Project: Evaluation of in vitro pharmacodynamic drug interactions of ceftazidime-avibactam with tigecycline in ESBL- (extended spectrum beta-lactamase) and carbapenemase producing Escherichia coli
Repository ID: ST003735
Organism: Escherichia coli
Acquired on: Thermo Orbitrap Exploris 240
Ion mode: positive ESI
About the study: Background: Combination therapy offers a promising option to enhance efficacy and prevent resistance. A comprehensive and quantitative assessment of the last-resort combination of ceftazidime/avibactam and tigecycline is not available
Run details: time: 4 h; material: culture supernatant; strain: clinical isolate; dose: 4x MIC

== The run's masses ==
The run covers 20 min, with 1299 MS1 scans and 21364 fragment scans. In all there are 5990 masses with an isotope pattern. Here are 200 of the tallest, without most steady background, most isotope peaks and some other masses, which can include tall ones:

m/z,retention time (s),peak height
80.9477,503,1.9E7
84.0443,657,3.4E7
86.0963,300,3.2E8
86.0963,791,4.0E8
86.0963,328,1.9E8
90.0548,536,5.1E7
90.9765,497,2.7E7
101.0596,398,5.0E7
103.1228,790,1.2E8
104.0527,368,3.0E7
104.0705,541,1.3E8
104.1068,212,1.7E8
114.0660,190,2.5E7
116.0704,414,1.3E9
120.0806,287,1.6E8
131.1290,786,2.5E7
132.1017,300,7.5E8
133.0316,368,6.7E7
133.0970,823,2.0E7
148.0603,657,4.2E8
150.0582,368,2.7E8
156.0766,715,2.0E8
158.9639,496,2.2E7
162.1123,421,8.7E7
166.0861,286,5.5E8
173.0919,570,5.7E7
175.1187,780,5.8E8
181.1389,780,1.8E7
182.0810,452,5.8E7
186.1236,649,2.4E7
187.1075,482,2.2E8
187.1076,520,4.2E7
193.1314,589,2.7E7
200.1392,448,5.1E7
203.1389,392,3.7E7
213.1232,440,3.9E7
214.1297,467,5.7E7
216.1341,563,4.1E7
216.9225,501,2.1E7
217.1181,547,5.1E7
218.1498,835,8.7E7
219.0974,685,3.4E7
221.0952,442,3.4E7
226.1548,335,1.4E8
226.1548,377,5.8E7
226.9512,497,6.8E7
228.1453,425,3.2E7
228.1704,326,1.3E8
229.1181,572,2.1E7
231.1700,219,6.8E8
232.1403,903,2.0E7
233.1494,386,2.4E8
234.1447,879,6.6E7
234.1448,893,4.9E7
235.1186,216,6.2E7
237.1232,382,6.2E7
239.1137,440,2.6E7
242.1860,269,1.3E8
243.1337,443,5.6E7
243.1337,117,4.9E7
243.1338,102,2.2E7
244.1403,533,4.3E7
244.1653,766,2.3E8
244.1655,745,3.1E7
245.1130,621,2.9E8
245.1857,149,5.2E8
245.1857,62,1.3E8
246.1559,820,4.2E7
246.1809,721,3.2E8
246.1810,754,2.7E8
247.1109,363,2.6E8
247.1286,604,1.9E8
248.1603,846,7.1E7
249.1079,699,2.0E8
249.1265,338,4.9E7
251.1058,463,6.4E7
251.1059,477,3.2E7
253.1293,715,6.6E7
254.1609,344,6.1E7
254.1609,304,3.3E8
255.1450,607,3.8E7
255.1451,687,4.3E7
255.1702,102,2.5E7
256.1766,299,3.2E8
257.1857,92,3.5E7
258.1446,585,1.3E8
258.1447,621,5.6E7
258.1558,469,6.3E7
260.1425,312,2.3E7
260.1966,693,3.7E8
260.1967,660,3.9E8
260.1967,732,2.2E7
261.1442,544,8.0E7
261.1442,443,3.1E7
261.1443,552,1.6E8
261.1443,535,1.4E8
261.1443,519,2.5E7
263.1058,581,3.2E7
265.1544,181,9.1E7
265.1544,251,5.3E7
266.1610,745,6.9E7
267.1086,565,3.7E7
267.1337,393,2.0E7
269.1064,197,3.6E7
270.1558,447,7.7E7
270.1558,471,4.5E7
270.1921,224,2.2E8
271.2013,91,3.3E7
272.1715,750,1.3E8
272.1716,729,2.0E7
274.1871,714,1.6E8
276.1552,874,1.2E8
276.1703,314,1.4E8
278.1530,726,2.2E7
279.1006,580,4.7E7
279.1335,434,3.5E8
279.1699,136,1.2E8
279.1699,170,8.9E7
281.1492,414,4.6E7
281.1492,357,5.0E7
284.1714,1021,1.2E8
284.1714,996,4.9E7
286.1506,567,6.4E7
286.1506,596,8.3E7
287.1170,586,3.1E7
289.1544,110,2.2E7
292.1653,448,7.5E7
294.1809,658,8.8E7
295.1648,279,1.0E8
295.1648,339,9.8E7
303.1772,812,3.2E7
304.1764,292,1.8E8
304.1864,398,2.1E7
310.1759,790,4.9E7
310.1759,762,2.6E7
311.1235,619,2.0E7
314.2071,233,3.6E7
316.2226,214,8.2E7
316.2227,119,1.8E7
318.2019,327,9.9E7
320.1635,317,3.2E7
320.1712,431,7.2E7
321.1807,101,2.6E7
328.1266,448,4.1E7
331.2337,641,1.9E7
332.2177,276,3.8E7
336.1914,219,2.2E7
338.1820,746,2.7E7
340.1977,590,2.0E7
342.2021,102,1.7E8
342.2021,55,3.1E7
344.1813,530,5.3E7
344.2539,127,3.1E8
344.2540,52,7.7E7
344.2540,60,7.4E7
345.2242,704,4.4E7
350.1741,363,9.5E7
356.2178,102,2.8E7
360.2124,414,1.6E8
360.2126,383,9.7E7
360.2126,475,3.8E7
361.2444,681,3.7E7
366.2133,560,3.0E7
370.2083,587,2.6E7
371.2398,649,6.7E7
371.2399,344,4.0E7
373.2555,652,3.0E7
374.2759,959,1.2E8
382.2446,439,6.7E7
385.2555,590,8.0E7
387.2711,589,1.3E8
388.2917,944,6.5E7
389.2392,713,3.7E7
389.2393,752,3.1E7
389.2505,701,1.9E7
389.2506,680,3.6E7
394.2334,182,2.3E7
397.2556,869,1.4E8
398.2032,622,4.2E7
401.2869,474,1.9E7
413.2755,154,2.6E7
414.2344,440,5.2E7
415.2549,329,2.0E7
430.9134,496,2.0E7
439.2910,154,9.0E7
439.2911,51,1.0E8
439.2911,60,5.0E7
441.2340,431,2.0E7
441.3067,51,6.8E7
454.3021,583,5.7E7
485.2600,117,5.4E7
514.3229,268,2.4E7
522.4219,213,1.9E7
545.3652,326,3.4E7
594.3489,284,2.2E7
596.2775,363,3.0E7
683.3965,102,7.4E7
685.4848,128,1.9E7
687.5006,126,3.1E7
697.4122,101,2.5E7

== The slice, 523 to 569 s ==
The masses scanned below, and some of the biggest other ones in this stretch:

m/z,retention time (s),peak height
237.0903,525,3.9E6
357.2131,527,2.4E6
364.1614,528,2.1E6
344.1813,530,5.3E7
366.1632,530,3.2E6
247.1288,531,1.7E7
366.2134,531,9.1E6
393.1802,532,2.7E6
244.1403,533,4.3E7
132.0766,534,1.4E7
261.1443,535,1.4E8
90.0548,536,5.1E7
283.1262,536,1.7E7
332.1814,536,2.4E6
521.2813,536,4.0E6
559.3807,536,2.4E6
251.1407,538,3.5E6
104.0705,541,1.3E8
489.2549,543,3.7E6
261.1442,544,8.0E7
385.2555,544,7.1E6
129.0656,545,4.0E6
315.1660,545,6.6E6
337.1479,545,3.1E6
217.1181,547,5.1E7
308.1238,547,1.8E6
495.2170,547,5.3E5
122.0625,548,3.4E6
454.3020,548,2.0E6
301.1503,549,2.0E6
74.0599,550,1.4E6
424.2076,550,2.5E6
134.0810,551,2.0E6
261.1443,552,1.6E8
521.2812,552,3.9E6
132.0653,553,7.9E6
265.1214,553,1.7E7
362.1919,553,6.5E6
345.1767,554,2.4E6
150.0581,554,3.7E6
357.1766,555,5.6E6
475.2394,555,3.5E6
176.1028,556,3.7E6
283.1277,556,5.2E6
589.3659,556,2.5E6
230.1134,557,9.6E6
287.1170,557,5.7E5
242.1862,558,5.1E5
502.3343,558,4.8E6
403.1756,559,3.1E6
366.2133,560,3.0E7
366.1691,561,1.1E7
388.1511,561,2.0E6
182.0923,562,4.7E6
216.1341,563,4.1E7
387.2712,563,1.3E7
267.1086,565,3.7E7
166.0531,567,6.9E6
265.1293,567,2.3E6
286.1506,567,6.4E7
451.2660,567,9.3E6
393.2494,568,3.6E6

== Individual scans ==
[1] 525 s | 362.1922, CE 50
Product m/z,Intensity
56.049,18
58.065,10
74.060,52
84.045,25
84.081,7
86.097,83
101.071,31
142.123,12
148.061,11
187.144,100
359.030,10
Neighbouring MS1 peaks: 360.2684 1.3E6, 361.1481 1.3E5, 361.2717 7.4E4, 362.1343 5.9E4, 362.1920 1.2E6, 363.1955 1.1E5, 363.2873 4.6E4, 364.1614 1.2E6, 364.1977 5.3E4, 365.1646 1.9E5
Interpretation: Fragments: 187.144 C9H19N2O2+, 86.097 C5H12N+, 74.060 C3H8NO+. Likely formula C15H27N3O7 ([M+H]+, ion C15H28N3O7+).
Ranked candidates for C15H27N3O7 [M+H]+: Thr-Glu-Ile, CCC(C)C(NC(=O)C(CCC(=O)O)NC(=O)C(N)C(C)O)C(=O)O (16%); Thr-Ile-Glu, CCC(C)C(NC(=O)C(N)C(C)O)C(=O)NC(CCC(=O)O)C(=O)O (3%); something else (81%)

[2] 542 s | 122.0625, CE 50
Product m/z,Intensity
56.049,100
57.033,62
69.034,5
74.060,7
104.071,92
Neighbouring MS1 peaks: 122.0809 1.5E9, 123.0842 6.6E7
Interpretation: Low-mass fragments fit 74.060 C3H8NO+. The spectrum may be mixed.

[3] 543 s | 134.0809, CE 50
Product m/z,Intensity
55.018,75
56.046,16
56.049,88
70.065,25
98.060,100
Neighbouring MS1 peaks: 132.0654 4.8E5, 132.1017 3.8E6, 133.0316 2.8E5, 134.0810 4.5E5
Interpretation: Likely formula C5H11NO3 ([M+H]+, ion C5H12NO3+).
Ranked candidates for C5H11NO3 [M+H]+: 5-amino-5-hydroxypentanoic acid, NC(O)CCCC(=O)O (37%); 1-[(2R,3S)-3-hydroxyazetidin-2-yl]ethane-1,2-diol, OCC(O)C1NCC1O (5%); something else (58%)

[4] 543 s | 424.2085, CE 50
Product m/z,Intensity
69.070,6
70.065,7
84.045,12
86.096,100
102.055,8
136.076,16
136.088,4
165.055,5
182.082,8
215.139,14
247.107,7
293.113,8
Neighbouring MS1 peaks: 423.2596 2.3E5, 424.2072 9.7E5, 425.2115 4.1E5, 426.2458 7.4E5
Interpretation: Assigned ions: 136.076 C8H10NO+, 86.096 C5H12N+. Likely formula C20H29N3O7 ([M+H]+, ion C20H30N3O7+).
Ranked candidates for C20H29N3O7 [M+H]+: Ile-Glu-Tyr, CCC(C)C(N)C(=O)NC(CCC(=O)O)C(=O)NC(Cc1ccc(O)cc1)C(=O)O (53%); Leu-Glu-Tyr, CC(C)CC(N)C(=O)NC(CCC(=O)O)C(=O)NC(Cc1ccc(O)cc1)C(=O)O (5%); something else (42%)

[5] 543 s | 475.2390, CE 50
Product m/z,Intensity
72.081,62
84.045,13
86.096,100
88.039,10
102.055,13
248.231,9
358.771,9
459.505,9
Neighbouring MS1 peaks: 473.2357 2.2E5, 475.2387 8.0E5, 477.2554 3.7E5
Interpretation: Likely formula C20H34N4O9 ([M+H]+, ion C20H35N4O9+).

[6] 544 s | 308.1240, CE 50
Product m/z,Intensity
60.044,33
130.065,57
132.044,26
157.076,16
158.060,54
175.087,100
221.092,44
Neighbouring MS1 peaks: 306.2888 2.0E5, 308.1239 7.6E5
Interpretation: Likely formula C14H17N3O5 ([M+H]+, ion C14H18N3O5+).
Ranked candidates for C14H17N3O5 [M+H]+: NC(CO)C(=O)NC(CC1C(=O)Nc2ccccc21)C(=O)O (in silico) (12%); NC(CC1C(=O)Nc2ccccc21)C(=O)NC(CO)C(=O)O (in silico) (5%); something else (83%)

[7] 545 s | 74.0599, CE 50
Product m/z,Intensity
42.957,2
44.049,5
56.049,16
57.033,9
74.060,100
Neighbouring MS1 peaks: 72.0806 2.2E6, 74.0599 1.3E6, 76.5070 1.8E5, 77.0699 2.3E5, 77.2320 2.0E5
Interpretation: Likely formula C3H7NO ([M+H]+, ion C3H8NO+).
Ranked candidates for C3H7NO [M+H]+: Aminoacetone, CC(=O)CN (33%); Propanamide, CCC(N)=O (4%); something else (63%)

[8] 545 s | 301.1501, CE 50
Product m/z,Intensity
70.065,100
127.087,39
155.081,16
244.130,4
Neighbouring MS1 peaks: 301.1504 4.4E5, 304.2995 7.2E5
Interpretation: Likely formula C12H20N4O5 ([M+H]+, ion C12H21N4O5+).
Ranked candidates for C12H20N4O5 [M+H]+: CC(NC(=O)C1CCCN1C(=O)CN)C(=O)NCC(=O)O (in silico) (14%); something else (86%)

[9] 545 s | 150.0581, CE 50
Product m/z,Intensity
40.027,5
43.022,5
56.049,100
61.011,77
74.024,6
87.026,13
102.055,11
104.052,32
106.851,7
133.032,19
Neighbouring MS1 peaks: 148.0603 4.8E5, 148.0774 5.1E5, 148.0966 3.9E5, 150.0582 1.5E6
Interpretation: Level 2: Methionine | C5H11NO2S | [M+H]+ | CSCCC(N)C(=O)O

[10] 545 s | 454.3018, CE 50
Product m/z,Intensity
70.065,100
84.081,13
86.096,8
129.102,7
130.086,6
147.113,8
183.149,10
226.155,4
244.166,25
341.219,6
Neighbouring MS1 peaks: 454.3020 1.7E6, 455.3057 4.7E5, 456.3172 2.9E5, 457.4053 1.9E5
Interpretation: Assigned product ions: 244.166 C11H22N3O3+, 70.065 C4H8N+. Likely formula C22H39N5O5 ([M+H]+, ion C22H40N5O5+).
Ranked candidates for C22H39N5O5 [M+H]+: CCC(C)C(N)C(=O)N1CCCC1C(=O)N1CCCC1C(=O)NC(CCCCN)C(=O)O (in silico) (20%); something else (80%)

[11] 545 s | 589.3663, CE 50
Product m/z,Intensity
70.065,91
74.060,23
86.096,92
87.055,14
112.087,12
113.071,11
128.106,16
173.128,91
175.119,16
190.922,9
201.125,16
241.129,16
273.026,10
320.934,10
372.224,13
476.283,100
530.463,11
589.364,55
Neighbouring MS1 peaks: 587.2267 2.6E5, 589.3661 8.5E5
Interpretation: Likely formula C25H48N8O8 ([M+H]+, ion C25H49N8O8+).

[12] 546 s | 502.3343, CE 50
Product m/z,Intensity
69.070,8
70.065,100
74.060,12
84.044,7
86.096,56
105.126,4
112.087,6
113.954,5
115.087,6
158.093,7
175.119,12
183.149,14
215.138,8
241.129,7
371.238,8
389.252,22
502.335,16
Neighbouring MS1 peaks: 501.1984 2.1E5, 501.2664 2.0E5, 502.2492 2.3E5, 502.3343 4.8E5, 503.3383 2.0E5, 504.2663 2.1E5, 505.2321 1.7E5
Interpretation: Likely formula C22H43N7O6 ([M+H]+, ion C22H44N7O6+).

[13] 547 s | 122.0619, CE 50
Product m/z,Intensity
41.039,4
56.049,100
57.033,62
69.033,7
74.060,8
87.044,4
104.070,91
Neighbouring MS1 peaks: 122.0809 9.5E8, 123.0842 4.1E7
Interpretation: Low-mass fragments fit 74.060 C3H8NO+, 69.033 C4H5O+, 56.049 C3H6N+. The spectrum may be mixed.

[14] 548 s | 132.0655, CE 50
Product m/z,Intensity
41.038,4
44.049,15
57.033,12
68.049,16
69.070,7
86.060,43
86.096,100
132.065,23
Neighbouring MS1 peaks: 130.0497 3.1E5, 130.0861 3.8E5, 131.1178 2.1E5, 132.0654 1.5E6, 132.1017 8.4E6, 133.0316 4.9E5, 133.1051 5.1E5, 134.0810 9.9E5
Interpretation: The ion is C5H10NO3+. The spectrum may be mixed.

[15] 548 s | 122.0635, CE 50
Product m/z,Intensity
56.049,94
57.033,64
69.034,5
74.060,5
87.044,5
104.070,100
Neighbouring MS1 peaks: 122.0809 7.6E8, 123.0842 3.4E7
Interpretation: Tentative composition C4H12NOS+. This ion alone may not settle the call. The spectrum may be mixed.

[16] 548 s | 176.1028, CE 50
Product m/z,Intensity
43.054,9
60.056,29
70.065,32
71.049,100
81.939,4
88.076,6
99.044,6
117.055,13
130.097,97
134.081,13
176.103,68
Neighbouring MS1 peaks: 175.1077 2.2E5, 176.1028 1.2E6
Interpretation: Fragment formulas: 130.097 C5H12N3O+, 117.055 C5H9O3+, 71.049 C4H7O+, 70.065 C4H8N+. Tentatively 5-Guanidino-2-hydroxypentanoic acid, N=C(N)NCCCC(O)C(=O)O (C6H13N3O3, [M+H]+).
Ranked candidates for C6H13N3O3 [M+H]+: 5-Guanidino-2-hydroxypentanoic acid, N=C(N)NCCCC(O)C(=O)O (63%); something else (37%)

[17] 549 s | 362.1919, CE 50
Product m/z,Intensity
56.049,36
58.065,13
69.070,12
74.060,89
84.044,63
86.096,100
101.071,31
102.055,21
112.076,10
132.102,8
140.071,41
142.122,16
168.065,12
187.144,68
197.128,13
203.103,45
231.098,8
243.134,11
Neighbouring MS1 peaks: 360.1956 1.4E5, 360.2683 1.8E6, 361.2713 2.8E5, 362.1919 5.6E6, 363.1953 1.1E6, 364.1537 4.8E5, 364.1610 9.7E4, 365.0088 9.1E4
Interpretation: Assigned ions: 187.144 C9H19N2O2+, 86.096 C5H12N+, 74.060 C3H8NO+. Tentatively Thr-Glu-Ile, CCC(C)C(NC(=O)C(CCC(=O)O)NC(=O)C(N)C(C)O)C(=O)O or a related isomer (C15H27N3O7, [M+H]+).
Ranked candidates for C15H27N3O7 [M+H]+: Thr-Glu-Ile, CCC(C)C(NC(=O)C(CCC(=O)O)NC(=O)C(N)C(C)O)C(=O)O (17%); Thr-Ile-Glu, CCC(C)C(NC(=O)C(N)C(C)O)C(=O)NC(CCC(=O)O)C(=O)O (3%); something else (80%)

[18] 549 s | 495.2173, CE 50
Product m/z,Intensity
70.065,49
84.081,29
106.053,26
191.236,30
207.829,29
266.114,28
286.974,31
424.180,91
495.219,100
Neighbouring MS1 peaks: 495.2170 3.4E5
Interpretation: Likely formula C19H32N6O8 ([M+Na]+, ion C19H32N6NaO8+). This ion alone may not settle the call.

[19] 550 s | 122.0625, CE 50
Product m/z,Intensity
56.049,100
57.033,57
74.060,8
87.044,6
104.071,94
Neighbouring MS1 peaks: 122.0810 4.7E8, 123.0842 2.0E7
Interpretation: Low-mass fragments fit 74.060 C3H8NO+. The spectrum may be mixed.

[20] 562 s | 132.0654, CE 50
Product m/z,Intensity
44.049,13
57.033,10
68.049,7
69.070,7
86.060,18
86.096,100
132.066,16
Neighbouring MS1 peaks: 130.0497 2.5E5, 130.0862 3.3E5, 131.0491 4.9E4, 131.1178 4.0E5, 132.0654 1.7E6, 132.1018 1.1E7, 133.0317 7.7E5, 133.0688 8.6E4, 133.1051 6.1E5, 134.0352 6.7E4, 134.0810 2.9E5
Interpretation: The ion is C5H10NO3+. Much of the strong signal is not assigned to this ion. The spectrum may be mixed.

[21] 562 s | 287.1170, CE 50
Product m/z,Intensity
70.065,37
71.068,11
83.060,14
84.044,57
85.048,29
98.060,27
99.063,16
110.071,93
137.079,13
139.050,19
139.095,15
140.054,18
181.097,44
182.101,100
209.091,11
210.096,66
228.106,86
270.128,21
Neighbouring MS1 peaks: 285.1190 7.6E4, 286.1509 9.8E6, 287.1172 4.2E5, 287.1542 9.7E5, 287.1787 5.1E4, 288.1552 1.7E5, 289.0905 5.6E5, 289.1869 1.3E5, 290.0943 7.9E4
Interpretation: Peaks explained: 182.101 C10H16NS+, 181.097 C9H13N2O2+, 110.071 C5H8N3+, 98.060 C5H8NO+, 84.044 C4H6NO+, 70.065 C4H8N+. Likely formula C11H18N4O3S ([M+H]+, ion C11H19N4O3S+). The spectrum may be mixed.
Ranked candidates for C11H18N4O3S [M+H]+: Histidylmethionine, CSCCC(NC(=O)C(N)Cc1c[nH]cn1)C(=O)O (34%); something else (66%)

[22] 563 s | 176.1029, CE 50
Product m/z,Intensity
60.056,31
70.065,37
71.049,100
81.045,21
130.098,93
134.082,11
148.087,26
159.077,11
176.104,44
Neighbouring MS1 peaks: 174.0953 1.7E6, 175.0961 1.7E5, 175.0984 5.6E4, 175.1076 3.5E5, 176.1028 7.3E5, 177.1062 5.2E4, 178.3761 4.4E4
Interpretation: Assigned ions: 130.098 C5H12N3O+, 71.049 C4H7O+. Tentatively 5-Guanidino-2-hydroxypentanoic acid, N=C(N)NCCCC(O)C(=O)O (C6H13N3O3, [M+H]+).
Ranked candidates for C6H13N3O3 [M+H]+: 5-Guanidino-2-hydroxypentanoic acid, N=C(N)NCCCC(O)C(=O)O (52%); something else (48%)

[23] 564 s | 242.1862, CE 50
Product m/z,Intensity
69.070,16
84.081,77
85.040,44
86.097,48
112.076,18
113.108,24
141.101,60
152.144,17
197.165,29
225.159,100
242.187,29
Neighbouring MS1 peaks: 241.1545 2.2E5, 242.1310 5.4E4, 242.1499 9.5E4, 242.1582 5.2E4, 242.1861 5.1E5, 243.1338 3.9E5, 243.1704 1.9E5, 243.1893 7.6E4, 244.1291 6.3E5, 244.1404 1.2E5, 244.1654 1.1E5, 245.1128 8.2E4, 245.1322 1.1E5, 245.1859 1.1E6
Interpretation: Likely formula C12H23N3O2 ([M+H]+, ion C12H24N3O2+).
Ranked candidates for C12H23N3O2 [M+H]+: 3-(4-aminobutyl)-6-(2-methylpropyl)piperazine-2,5-dione, CC(C)CC1NC(=O)C(CCCCN)NC1=O (34%); 3-(4-aminobutyl)-6-[(2S)-butan-2-yl]piperazine-2,5-dione, CCC(C)C1NC(=O)C(CCCCN)NC1=O (in silico) (12%); something else (54%)

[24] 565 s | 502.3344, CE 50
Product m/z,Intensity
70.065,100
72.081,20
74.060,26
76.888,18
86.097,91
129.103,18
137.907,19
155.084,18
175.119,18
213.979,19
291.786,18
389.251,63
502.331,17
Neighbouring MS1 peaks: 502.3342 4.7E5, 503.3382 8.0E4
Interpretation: Likely formula C22H43N7O6 ([M+H]+, ion C22H44N7O6+). This scan alone may not settle the call.

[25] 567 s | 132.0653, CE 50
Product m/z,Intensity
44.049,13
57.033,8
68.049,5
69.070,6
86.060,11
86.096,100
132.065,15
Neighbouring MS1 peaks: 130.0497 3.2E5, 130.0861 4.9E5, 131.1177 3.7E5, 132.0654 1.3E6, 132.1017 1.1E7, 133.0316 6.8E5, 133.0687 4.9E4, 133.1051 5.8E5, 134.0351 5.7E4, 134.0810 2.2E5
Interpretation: Assigned ions: 86.060 C4H8NO+, 68.049 C4H6N+, 57.033 C3H5O+, 44.049 C2H6N+. The ion is C5H10NO3+. Much of the strong signal is not assigned to this ion. The spectrum may be mixed.

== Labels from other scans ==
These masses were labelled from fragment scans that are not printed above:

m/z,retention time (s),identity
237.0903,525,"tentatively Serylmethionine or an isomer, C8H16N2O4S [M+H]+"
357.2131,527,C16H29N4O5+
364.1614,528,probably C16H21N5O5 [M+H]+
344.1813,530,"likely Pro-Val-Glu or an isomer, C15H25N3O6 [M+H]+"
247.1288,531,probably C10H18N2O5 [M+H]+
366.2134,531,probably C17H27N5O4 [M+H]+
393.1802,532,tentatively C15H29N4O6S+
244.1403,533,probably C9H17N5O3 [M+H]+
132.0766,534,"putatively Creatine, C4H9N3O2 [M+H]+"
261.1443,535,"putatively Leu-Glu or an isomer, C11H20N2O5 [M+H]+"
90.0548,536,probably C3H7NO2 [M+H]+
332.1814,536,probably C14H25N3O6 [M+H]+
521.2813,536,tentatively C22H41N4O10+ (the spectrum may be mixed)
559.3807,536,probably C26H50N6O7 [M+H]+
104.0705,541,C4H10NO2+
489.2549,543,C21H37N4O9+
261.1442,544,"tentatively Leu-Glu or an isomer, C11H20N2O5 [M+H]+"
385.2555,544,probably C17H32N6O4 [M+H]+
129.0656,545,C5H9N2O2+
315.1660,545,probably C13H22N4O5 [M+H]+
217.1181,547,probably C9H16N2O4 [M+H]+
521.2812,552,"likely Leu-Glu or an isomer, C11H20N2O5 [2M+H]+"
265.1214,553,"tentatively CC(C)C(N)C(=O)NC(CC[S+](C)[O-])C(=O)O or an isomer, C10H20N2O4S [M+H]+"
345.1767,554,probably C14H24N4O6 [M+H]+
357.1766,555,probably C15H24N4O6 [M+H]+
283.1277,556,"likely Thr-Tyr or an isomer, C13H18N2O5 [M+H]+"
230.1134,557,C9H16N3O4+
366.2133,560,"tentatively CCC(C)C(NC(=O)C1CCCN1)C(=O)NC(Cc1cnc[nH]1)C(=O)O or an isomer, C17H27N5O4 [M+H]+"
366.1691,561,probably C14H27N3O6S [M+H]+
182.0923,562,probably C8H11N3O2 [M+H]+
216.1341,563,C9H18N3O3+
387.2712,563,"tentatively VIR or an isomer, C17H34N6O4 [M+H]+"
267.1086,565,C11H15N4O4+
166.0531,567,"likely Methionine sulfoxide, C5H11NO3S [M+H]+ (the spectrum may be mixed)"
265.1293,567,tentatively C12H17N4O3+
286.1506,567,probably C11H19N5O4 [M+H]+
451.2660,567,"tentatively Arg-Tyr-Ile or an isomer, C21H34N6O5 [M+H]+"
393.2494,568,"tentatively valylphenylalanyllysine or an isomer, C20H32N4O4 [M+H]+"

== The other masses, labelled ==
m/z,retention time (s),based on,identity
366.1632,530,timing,probably [M+Na]+ of the molecule that gives 344.1813 (likely Pro-Val-Glu or an isomer)
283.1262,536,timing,probably [M+Na]+ of the molecule that gives 261.1443 (putatively Leu-Glu or an isomer)
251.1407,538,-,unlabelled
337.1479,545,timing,probably [M+Na]+ of the molecule that gives 315.1660 (C13H22N4O5)
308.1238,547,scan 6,probably C14H17N3O5 [M+H]+
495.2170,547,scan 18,probably C19H32N6O8 [M+Na]+
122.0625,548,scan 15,tentatively C4H12NOS+ (the spectrum may be mixed)
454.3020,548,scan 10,probably C22H39N5O5 [M+H]+
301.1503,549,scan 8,probably C12H20N4O5 [M+H]+
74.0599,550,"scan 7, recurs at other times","probably C3H7NO [M+H]+ (perhaps background, or a peak's tail)"
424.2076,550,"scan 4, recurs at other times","probably C20H29N3O7 [M+H]+ (perhaps background, or a peak's tail)"
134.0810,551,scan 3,probably C5H11NO3 [M+H]+
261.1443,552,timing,probably [M+H]+ of the molecule that gives 521.2812 (likely Leu-Glu or an isomer)
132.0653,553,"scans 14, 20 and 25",probably C5H10NO3+ (the spectrum may be mixed)
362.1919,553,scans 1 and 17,"tentatively Thr-Glu-Ile or an isomer, C15H27N3O7 [M+H]+"
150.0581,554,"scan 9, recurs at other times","putatively Methionine, C5H11NO2S [M+H]+ (perhaps background, or a peak's tail)"
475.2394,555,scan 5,probably C20H34N4O9 [M+H]+
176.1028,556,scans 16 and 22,"tentatively 5-Guanidino-2-hydroxypentanoic acid, C6H13N3O3 [M+H]+"
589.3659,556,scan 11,probably C25H48N8O8 [M+H]+
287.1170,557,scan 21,probably C11H18N4O3S [M+H]+ (the spectrum may be mixed)
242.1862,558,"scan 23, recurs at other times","probably C12H23N3O2 [M+H]+ (perhaps background, or a peak's tail)"
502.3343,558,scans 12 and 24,probably C22H43N7O6 [M+H]+
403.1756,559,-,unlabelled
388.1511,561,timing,probably [M+Na]+ of the molecule that gives 366.1691 (C14H27N3O6S)

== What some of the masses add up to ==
- At 530 s, 2 masses probably come from one molecule, likely Pro-Val-Glu or an isomer (C15H25N3O6): 344.1813 [M+H]+ and 366.1632 [M+Na]+.
- At 535 s, 2 masses probably come from one molecule, putatively Leu-Glu or an isomer (C11H20N2O5): 261.1443 [M+H]+ and 283.1262 [M+Na]+.
- At 545 s, 2 masses probably come from one molecule, C13H22N4O5: 315.1660 [M+H]+ and 337.1479 [M+Na]+.
- At 552 s, 2 masses probably come from one molecule, likely Leu-Glu or an isomer (C11H20N2O5): 521.2812 [2M+H]+ and 261.1443 [M+H]+.
- At 561 s, 2 masses probably come from one molecule, C14H27N3O6S: 366.1691 [M+H]+ and 388.1511 [M+Na]+.